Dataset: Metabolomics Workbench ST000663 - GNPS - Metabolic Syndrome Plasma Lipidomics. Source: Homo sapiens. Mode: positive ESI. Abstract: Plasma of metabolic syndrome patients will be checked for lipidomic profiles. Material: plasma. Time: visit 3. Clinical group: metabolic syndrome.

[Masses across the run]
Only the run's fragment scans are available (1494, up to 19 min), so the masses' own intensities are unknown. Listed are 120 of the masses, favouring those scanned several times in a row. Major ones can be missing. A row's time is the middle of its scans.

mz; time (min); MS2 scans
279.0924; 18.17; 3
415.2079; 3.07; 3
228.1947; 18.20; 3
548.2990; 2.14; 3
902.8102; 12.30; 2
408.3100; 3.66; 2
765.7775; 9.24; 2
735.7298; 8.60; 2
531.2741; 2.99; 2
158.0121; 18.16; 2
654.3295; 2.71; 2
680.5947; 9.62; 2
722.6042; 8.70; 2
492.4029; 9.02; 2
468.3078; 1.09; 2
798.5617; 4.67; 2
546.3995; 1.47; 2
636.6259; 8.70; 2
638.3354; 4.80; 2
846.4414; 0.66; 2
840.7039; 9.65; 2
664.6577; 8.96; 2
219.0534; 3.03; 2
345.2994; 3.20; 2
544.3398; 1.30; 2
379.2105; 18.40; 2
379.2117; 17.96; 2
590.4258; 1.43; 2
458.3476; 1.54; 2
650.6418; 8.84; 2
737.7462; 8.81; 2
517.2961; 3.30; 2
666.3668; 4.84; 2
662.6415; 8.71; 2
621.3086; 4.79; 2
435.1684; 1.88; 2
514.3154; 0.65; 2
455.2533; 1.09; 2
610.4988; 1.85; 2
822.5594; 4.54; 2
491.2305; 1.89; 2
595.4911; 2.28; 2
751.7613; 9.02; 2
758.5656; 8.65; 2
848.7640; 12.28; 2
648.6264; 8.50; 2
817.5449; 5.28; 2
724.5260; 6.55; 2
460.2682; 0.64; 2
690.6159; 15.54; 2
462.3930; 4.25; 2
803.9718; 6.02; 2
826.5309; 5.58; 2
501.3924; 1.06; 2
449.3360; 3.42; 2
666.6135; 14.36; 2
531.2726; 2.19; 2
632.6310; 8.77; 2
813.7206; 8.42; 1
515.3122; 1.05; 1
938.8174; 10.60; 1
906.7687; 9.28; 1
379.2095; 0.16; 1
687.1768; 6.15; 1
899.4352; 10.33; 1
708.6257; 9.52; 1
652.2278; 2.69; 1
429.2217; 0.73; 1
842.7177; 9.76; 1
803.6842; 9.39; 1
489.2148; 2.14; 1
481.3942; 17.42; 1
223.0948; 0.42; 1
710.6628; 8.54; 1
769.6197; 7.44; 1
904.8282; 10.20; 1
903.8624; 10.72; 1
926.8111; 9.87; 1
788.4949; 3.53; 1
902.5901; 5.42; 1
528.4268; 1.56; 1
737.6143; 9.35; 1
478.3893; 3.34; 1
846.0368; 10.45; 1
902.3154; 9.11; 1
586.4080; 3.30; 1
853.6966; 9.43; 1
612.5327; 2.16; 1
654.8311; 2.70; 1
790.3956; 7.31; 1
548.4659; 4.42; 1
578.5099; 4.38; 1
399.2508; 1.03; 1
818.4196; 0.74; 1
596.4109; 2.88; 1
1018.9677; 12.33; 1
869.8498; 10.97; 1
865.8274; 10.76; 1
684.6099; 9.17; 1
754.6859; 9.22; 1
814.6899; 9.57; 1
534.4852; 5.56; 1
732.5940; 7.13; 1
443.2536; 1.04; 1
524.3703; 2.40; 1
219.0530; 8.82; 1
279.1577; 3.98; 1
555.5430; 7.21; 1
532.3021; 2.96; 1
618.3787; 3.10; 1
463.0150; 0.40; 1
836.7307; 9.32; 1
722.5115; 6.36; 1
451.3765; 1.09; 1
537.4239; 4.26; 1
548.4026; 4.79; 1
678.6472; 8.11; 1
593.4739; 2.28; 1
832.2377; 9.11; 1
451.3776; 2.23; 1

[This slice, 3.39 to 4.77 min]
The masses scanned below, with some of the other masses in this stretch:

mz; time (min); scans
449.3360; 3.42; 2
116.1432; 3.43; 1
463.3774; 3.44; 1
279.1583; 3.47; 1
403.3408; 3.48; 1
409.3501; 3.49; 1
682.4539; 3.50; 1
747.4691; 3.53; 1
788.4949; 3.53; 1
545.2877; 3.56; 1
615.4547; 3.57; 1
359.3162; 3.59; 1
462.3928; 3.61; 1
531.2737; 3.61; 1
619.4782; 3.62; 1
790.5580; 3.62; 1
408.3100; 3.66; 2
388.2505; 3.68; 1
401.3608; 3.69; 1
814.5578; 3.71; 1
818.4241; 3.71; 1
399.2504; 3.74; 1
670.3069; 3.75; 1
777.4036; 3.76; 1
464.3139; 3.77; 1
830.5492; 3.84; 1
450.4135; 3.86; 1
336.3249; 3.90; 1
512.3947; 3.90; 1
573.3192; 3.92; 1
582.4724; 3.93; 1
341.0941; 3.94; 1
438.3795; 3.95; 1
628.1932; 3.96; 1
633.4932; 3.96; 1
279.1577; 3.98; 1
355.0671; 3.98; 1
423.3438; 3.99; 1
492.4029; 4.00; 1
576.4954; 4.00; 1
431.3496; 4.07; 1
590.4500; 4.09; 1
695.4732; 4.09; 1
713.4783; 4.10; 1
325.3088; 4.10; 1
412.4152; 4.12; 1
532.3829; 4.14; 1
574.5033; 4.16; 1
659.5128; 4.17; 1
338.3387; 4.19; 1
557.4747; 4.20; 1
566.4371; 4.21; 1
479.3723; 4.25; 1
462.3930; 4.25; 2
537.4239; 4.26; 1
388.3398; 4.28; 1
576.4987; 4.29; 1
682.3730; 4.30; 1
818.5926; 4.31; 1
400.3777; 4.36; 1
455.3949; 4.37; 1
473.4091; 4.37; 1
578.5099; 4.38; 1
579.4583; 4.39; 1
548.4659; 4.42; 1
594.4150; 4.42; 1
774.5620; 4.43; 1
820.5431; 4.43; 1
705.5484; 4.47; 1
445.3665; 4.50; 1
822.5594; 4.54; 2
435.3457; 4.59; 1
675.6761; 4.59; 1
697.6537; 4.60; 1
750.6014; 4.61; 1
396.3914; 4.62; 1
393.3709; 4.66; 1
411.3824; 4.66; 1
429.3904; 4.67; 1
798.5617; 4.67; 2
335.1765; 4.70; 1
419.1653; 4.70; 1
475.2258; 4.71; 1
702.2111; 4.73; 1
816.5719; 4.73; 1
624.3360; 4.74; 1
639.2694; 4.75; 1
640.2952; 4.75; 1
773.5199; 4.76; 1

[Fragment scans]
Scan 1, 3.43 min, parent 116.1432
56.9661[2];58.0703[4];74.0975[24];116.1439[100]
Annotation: Likely formula C7H17N ([M+H]+, ion C7H18N+). Estimated probability 0.95. Class: Organonitrogen compounds.
Ranked candidates for C7H17N [M+H]+:
CCCN(CC)CC (33%)
N-methyl-N-propan-2-ylpropan-2-amine, CC(C)N(C)C(C)C (6%)
N-methyl-N-propan-2-ylpropan-1-amine, CCCN(C)C(C)C (6%)
other (55%)
Peak formulas, by exact mass:
116.1439: C7H18N+ precursor
74.0975: C4H12N+ (loss of C3H6)

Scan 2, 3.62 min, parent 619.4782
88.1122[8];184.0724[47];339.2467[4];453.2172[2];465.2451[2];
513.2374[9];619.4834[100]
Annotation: sphingomyelin; SM 28:1;O2; C33H67N2O6P; [M+H]+.
Peak formulas, by exact mass:
619.4834: C33H68N2O6P+ precursor
184.0724: C5H15NO4P+
88.1122: C5H14N+

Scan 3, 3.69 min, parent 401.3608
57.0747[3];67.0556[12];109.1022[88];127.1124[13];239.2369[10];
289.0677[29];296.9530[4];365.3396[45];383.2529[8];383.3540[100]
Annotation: Likely formula C24H48O4 ([M+H]+, ion C24H49O4+). Estimated probability 0.98. Class: Fatty Acyls.
Peak formulas, by exact mass:
383.3540: C24H47O3+ (loss of H2O)
365.3396: C24H45O2+ (loss of 2 H2O)
239.2369: C16H31O+
127.1124: C8H15O+
109.1022: C8H13+

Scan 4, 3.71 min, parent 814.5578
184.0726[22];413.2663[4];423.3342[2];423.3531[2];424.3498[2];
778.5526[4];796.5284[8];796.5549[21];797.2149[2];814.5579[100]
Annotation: A weak lead: PC 36:4;O2, C44H80NO10P, [M+H]+. Estimated probability 0.69.
Peak formulas, by exact mass:
814.5579: C44H81NO10P+ precursor
796.5549: C44H79NO9P+ (loss of H2O)
796.5284: C44H77O10P+•
423.3342: C22H47O7+
184.0726: C5H15NO4P+

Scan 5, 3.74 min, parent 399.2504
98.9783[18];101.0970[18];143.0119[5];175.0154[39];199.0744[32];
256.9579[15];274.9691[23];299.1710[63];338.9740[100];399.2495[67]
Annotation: Tentative composition C18H40O7P+. This scan alone may not settle the call. Much of the strong signal is not assigned to this ion.

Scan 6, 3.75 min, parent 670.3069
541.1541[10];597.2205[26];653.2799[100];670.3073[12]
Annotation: Ranked ion formulas (unconfirmed): C32H48NO14+, score 0.22.

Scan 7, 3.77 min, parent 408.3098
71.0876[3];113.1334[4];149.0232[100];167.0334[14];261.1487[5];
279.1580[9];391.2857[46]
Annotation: Likely formula C24H38O4 ([M+NH4]+, ion C24H42NO4+). Estimated probability 0.96. Class: Benzene and substituted derivatives.
Ranked candidates for C24H38O4 [M+NH4]+:
Bis(2-ethylhexyl) terephthalate, CCCCC(CC)COC(=O)c1ccc(C(=O)OCC(CC)CCCC)cc1 (43%)
bis(2-ethylhexyl) benzene-1,3-dicarboxylate, CCCCC(CC)COC(=O)c1cccc(C(=O)OCC(CC)CCCC)c1 (5%)
other (52%)
Peak formulas, by exact mass:
391.2857: C24H39O4+ (loss of NH3)
279.1580: C16H23O4+
167.0334: C8H7O4+
149.0232: C8H5O3+
113.1334: C8H17+

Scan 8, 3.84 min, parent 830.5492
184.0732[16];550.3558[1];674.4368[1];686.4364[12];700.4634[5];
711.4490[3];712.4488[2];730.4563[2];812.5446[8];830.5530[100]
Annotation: Tentative composition C44H81NO11P+. Estimated probability 0.80.
Peak formulas, by exact mass:
830.5530: C44H81NO11P+ precursor
812.5446: C44H79NO10P+ (loss of H2O)
730.4563: C42H67O8P+•
712.4488: C42H65O7P+•
711.4490: C38H66NO9P+•
686.4364: C36H65NO9P+
674.4368: C35H65NO9P+
184.0732: C5H15NO4P+

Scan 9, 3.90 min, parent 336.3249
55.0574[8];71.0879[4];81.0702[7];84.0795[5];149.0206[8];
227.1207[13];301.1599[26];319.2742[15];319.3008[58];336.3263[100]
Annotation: The ion is C22H42NO+.

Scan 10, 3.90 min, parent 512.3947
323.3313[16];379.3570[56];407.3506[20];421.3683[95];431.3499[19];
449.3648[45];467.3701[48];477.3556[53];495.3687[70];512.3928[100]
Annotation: Likely formula C29H50O6 ([M+NH4]+, ion C29H54NO6+). Estimated probability 0.88.
Peak formulas, by exact mass:
512.3928: C29H54NO6+ precursor
495.3687: C29H51O6+ (loss of NH3)
477.3556: C29H49O5+ (loss of H2O + NH3)
449.3648: C28H49O4+ (loss of CH5NO2)
431.3499: C28H47O3+
421.3683: C27H49O3+ (loss of C2H5NO3)
407.3506: C26H47O3+
379.3570: C25H47O2+
323.3313: C22H43O+

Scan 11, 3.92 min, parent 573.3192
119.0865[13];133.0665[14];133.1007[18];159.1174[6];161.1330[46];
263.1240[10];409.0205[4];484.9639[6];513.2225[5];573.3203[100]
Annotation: Low-mass fragments fit 161.1330 C12H17+, 159.1174 C12H15+, 119.0865 C9H11+.

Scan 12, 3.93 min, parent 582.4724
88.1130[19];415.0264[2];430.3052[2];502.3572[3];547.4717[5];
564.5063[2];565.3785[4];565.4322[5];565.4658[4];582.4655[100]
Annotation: Low-mass fragments fit 88.1130 C5H14N+.

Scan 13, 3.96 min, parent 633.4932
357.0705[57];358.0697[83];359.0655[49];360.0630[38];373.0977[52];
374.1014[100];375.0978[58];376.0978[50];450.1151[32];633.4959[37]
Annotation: Tentative composition C34H70N2O6P+.

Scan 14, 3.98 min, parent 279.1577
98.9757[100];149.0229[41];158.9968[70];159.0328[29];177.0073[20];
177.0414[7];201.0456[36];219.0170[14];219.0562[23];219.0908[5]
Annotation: Reads as calcium adduct ion (CaC10H27N2O4+). Estimated probability 0.73.

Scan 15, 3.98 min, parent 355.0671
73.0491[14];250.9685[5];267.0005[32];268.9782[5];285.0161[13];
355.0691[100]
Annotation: Likely siloxane background ion. Estimated probability 0.95.

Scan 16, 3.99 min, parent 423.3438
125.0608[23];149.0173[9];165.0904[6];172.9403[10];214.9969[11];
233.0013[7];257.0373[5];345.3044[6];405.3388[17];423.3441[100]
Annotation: Low-mass fragments fit 125.0608 C7H9O2+.

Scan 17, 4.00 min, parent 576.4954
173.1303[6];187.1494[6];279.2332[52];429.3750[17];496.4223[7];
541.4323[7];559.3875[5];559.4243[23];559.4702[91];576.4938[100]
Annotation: Losses from the precursor: NH3 to 559.4702. Ranked ion formulas (unconfirmed): C36H66NO4+, score 0.87. The first would be C36H62O4 as [M+NH4]+. Under C36H66NO4+: fragment formulas: 559.4702 C36H63O4+, 429.3750 C29H49O2+, 279.2332 C18H31O2+, 187.1494 C14H19+.

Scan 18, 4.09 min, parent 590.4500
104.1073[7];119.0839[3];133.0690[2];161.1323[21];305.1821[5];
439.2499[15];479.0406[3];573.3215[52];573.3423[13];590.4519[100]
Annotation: Low-mass fragments fit 161.1323 C12H17+, 104.1073 C5H14NO+.

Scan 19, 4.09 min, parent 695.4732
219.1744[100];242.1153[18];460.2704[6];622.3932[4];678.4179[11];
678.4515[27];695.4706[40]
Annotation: Tentative composition C40H63N4O6+. Estimated probability 0.67.
Peak formulas, by exact mass:
695.4706: C40H63N4O6+ precursor
678.4515: C40H60N3O6+ (loss of NH3)
460.2704: C26H38NO6+
219.1744: C15H23O+

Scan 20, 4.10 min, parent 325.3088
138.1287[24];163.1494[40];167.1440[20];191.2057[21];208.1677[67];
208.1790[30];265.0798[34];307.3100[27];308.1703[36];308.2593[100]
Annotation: Tentative composition C21H41O2+. This ion alone may not settle the call.

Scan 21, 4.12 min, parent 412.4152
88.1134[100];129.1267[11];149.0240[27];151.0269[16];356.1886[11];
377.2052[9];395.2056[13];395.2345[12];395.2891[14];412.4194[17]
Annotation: Low-mass fragments fit 88.1134 C5H14N+. Ranked ion formulas (unconfirmed): C26H54NO2+, score 0.15.

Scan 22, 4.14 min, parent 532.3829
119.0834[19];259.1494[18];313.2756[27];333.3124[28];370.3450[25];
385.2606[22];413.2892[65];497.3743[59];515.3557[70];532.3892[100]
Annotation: Not annotated.

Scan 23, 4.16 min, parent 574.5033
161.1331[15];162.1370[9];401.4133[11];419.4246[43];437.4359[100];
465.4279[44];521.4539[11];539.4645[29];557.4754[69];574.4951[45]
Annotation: Likely formula C33H64O6 ([M+NH4]+, ion C33H68NO6+). Estimated probability 0.82. Class: Fatty Acyls.
Peak formulas, by exact mass:
557.4754: C33H65O6+ (loss of NH3)
539.4645: C33H63O5+ (loss of H2O + NH3)
521.4539: C33H61O4+ (loss of 2 H2O + NH3)
465.4279: C30H57O3+
437.4359: C29H57O2+
161.1331: C12H17+

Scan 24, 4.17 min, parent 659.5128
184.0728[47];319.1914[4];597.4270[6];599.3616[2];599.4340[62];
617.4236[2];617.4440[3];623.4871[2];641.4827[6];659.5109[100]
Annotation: sphingomyelin; SM 31:2;O2; C36H71N2O6P; [M+H]+. Sum composition; the individual chains are not resolved.
Peak formulas, by exact mass:
659.5109: C36H72N2O6P+ precursor
599.4340: C33H62NO6P+•
184.0728: C5H15NO4P+

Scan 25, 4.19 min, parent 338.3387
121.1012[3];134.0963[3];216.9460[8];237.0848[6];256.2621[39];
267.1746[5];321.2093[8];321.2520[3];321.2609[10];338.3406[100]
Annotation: Tentative composition C22H44NO+. This scan alone may not settle the call. Estimated probability 0.75.
Peak formulas, by exact mass:
338.3406: C22H44NO+ precursor
256.2621: C16H34NO+ (loss of C6H10)
121.1012: C9H13+

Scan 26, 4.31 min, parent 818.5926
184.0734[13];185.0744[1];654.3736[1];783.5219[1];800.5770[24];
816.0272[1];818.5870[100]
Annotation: Tentative composition C44H85NO10P+. This scan alone may not settle the call. Estimated probability 0.71.
Peak formulas, by exact mass:
818.5870: C44H85NO10P+ precursor
800.5770: C44H83NO9P+ (loss of H2O)
184.0734: C5H15NO4P+

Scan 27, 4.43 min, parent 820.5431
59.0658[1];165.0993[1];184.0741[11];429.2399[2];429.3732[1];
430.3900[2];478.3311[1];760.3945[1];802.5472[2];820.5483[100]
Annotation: Likely the lipid PC 38:7;O (C46H78NO9P, [M+H]+). Estimated probability 0.81.
Peak formulas, by exact mass:
820.5483: C46H79NO9P+ precursor
430.3900: C25H52NO4+
429.3732: C29H49O2+
184.0741: C5H15NO4P+

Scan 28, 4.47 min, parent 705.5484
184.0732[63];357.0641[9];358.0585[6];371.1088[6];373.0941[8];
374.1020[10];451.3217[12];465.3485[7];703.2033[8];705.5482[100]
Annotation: Ranked ion formulas (unconfirmed): C38H78N2O7P+, score 0.30.

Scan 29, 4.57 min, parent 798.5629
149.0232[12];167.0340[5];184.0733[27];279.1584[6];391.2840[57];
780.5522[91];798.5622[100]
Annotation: Likely formula C44H80NO9P ([M+H]+, ion C44H81NO9P+). Estimated probability 0.91. Class: Glycerophospholipids.
Peak formulas, by exact mass:
798.5622: C44H81NO9P+ precursor
780.5522: C44H79NO8P+ (loss of H2O)
391.2840: C24H39O4+
279.1584: C16H23O4+
184.0733: C5H15NO4P+
167.0340: C8H7O4+
149.0232: C8H5O3+

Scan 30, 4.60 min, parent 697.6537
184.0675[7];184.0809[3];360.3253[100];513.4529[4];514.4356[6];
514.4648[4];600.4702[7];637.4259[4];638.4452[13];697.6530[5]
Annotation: The ion is C44H86N2NaO2+. This ion alone may not settle the call. Estimated probability 0.91.

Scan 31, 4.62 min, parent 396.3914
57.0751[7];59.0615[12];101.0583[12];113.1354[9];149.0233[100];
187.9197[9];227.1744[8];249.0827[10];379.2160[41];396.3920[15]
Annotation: Low-mass fragments fit 59.0615 C2H7N2+.

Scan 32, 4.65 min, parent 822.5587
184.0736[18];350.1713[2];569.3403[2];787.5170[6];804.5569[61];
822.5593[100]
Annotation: Likely the lipid PC 38:6;O (C46H80NO9P, [M+H]+). Estimated probability 0.81.
Peak formulas, by exact mass:
822.5593: C46H81NO9P+ precursor
804.5569: C46H79NO8P+ (loss of H2O)
184.0736: C5H15NO4P+

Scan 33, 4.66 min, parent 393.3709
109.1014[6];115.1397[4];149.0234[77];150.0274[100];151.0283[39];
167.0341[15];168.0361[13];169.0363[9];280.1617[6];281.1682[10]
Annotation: Tentative composition C26H49O2+. This ion alone may not settle the call. Much of the strong signal is not assigned to this ion.

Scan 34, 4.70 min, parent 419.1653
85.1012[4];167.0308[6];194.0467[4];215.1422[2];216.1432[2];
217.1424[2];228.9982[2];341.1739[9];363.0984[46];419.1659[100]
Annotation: Tentative composition C20H28NaO8+.

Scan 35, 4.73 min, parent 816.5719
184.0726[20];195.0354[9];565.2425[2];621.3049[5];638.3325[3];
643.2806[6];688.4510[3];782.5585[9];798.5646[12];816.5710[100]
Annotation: Likely the lipid PC 36:3;O2 (C44H82NO10P, [M+H]+). Estimated probability 0.73.
Peak formulas, by exact mass:
816.5710: C44H83NO10P+ precursor
798.5646: C44H81NO9P+ (loss of H2O)
688.4510: C36H67NO9P+
184.0726: C5H15NO4P+

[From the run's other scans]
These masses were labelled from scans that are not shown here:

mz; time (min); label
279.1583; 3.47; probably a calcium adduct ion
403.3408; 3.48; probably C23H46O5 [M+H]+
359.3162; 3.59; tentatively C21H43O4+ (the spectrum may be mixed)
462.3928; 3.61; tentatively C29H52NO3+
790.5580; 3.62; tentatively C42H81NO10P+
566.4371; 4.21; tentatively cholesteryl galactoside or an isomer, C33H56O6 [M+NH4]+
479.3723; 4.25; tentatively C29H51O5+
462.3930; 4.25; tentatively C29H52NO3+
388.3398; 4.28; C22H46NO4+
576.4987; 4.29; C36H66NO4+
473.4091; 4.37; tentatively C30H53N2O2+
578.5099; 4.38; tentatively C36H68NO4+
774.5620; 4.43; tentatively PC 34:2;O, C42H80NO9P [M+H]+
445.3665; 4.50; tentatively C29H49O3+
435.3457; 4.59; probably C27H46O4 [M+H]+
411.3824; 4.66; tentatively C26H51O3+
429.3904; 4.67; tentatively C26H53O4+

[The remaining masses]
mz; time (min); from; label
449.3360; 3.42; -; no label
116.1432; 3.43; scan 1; probably C7H17N [M+H]+
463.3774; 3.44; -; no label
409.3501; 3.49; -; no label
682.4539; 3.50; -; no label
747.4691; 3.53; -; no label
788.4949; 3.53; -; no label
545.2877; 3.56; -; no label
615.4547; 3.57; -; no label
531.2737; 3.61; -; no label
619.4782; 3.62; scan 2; SM 28:1;O2, C33H67N2O6P [M+H]+
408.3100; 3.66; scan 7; probably C24H38O4 [M+NH4]+
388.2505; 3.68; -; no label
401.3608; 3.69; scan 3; probably C24H48O4 [M+H]+
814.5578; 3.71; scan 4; tentatively PC 36:4;O2, C44H80NO10P [M+H]+
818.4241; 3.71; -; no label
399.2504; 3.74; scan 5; tentatively C18H40O7P+ (the spectrum may be mixed)
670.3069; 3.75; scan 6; no label
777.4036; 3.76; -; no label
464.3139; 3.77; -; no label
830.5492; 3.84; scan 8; tentatively C44H81NO11P+
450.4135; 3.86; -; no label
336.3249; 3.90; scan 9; probably C22H42NO+
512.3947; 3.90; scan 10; probably C29H50O6 [M+NH4]+
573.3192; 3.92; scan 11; no label
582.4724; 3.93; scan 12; no label
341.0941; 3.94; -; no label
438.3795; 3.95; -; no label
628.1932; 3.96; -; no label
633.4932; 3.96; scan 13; tentatively C34H70N2O6P+
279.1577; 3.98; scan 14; probably a calcium adduct ion
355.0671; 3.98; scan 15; probably a siloxane background ion
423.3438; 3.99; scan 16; no label
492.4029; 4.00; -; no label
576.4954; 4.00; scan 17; no label
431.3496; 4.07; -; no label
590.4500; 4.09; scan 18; no label
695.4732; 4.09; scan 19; tentatively C40H63N4O6+
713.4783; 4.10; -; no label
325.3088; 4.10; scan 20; tentatively C21H41O2+
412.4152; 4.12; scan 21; no label
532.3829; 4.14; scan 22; no label
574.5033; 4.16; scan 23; probably C33H64O6 [M+NH4]+
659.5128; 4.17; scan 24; SM 31:2;O2, C36H71N2O6P [M+H]+
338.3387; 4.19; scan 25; tentatively C22H44NO+
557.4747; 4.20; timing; probably [M+H]+ of the molecule that gives 574.5033 (C33H64O6)
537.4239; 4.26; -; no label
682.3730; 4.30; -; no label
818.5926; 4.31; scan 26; tentatively C44H85NO10P+
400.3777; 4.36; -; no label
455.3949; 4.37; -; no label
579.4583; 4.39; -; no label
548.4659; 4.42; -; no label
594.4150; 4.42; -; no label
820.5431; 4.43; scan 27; likely PC 38:7;O, C46H78NO9P [M+H]+
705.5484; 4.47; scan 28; no label
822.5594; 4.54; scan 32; likely PC 38:6;O, C46H80NO9P [M+H]+
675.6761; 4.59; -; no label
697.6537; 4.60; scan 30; probably C44H86N2NaO2+
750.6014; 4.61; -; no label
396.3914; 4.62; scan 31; no label
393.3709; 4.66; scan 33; tentatively C26H49O2+ (the spectrum may be mixed)
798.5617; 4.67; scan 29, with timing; probably [M+H-H2O]+ of the molecule that gives 816.5719 (likely PC 36:3;O2)
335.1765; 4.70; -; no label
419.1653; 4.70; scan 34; tentatively C20H28NaO8+
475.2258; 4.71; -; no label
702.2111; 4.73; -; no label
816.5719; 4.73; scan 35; likely PC 36:3;O2, C44H82NO10P [M+H]+
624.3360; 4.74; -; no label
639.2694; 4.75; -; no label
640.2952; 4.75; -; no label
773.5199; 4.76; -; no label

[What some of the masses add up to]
- At 4.16 min, 2 masses probably come from one molecule, C33H64O6: 574.5033 [M+NH4]+ and 557.4747 [M+H]+.
- At 4.73 min, 2 masses probably come from one molecule, likely PC 36:3;O2 (C44H82NO10P): 816.5719 [M+H]+ and 798.5617 [M+H-H2O]+.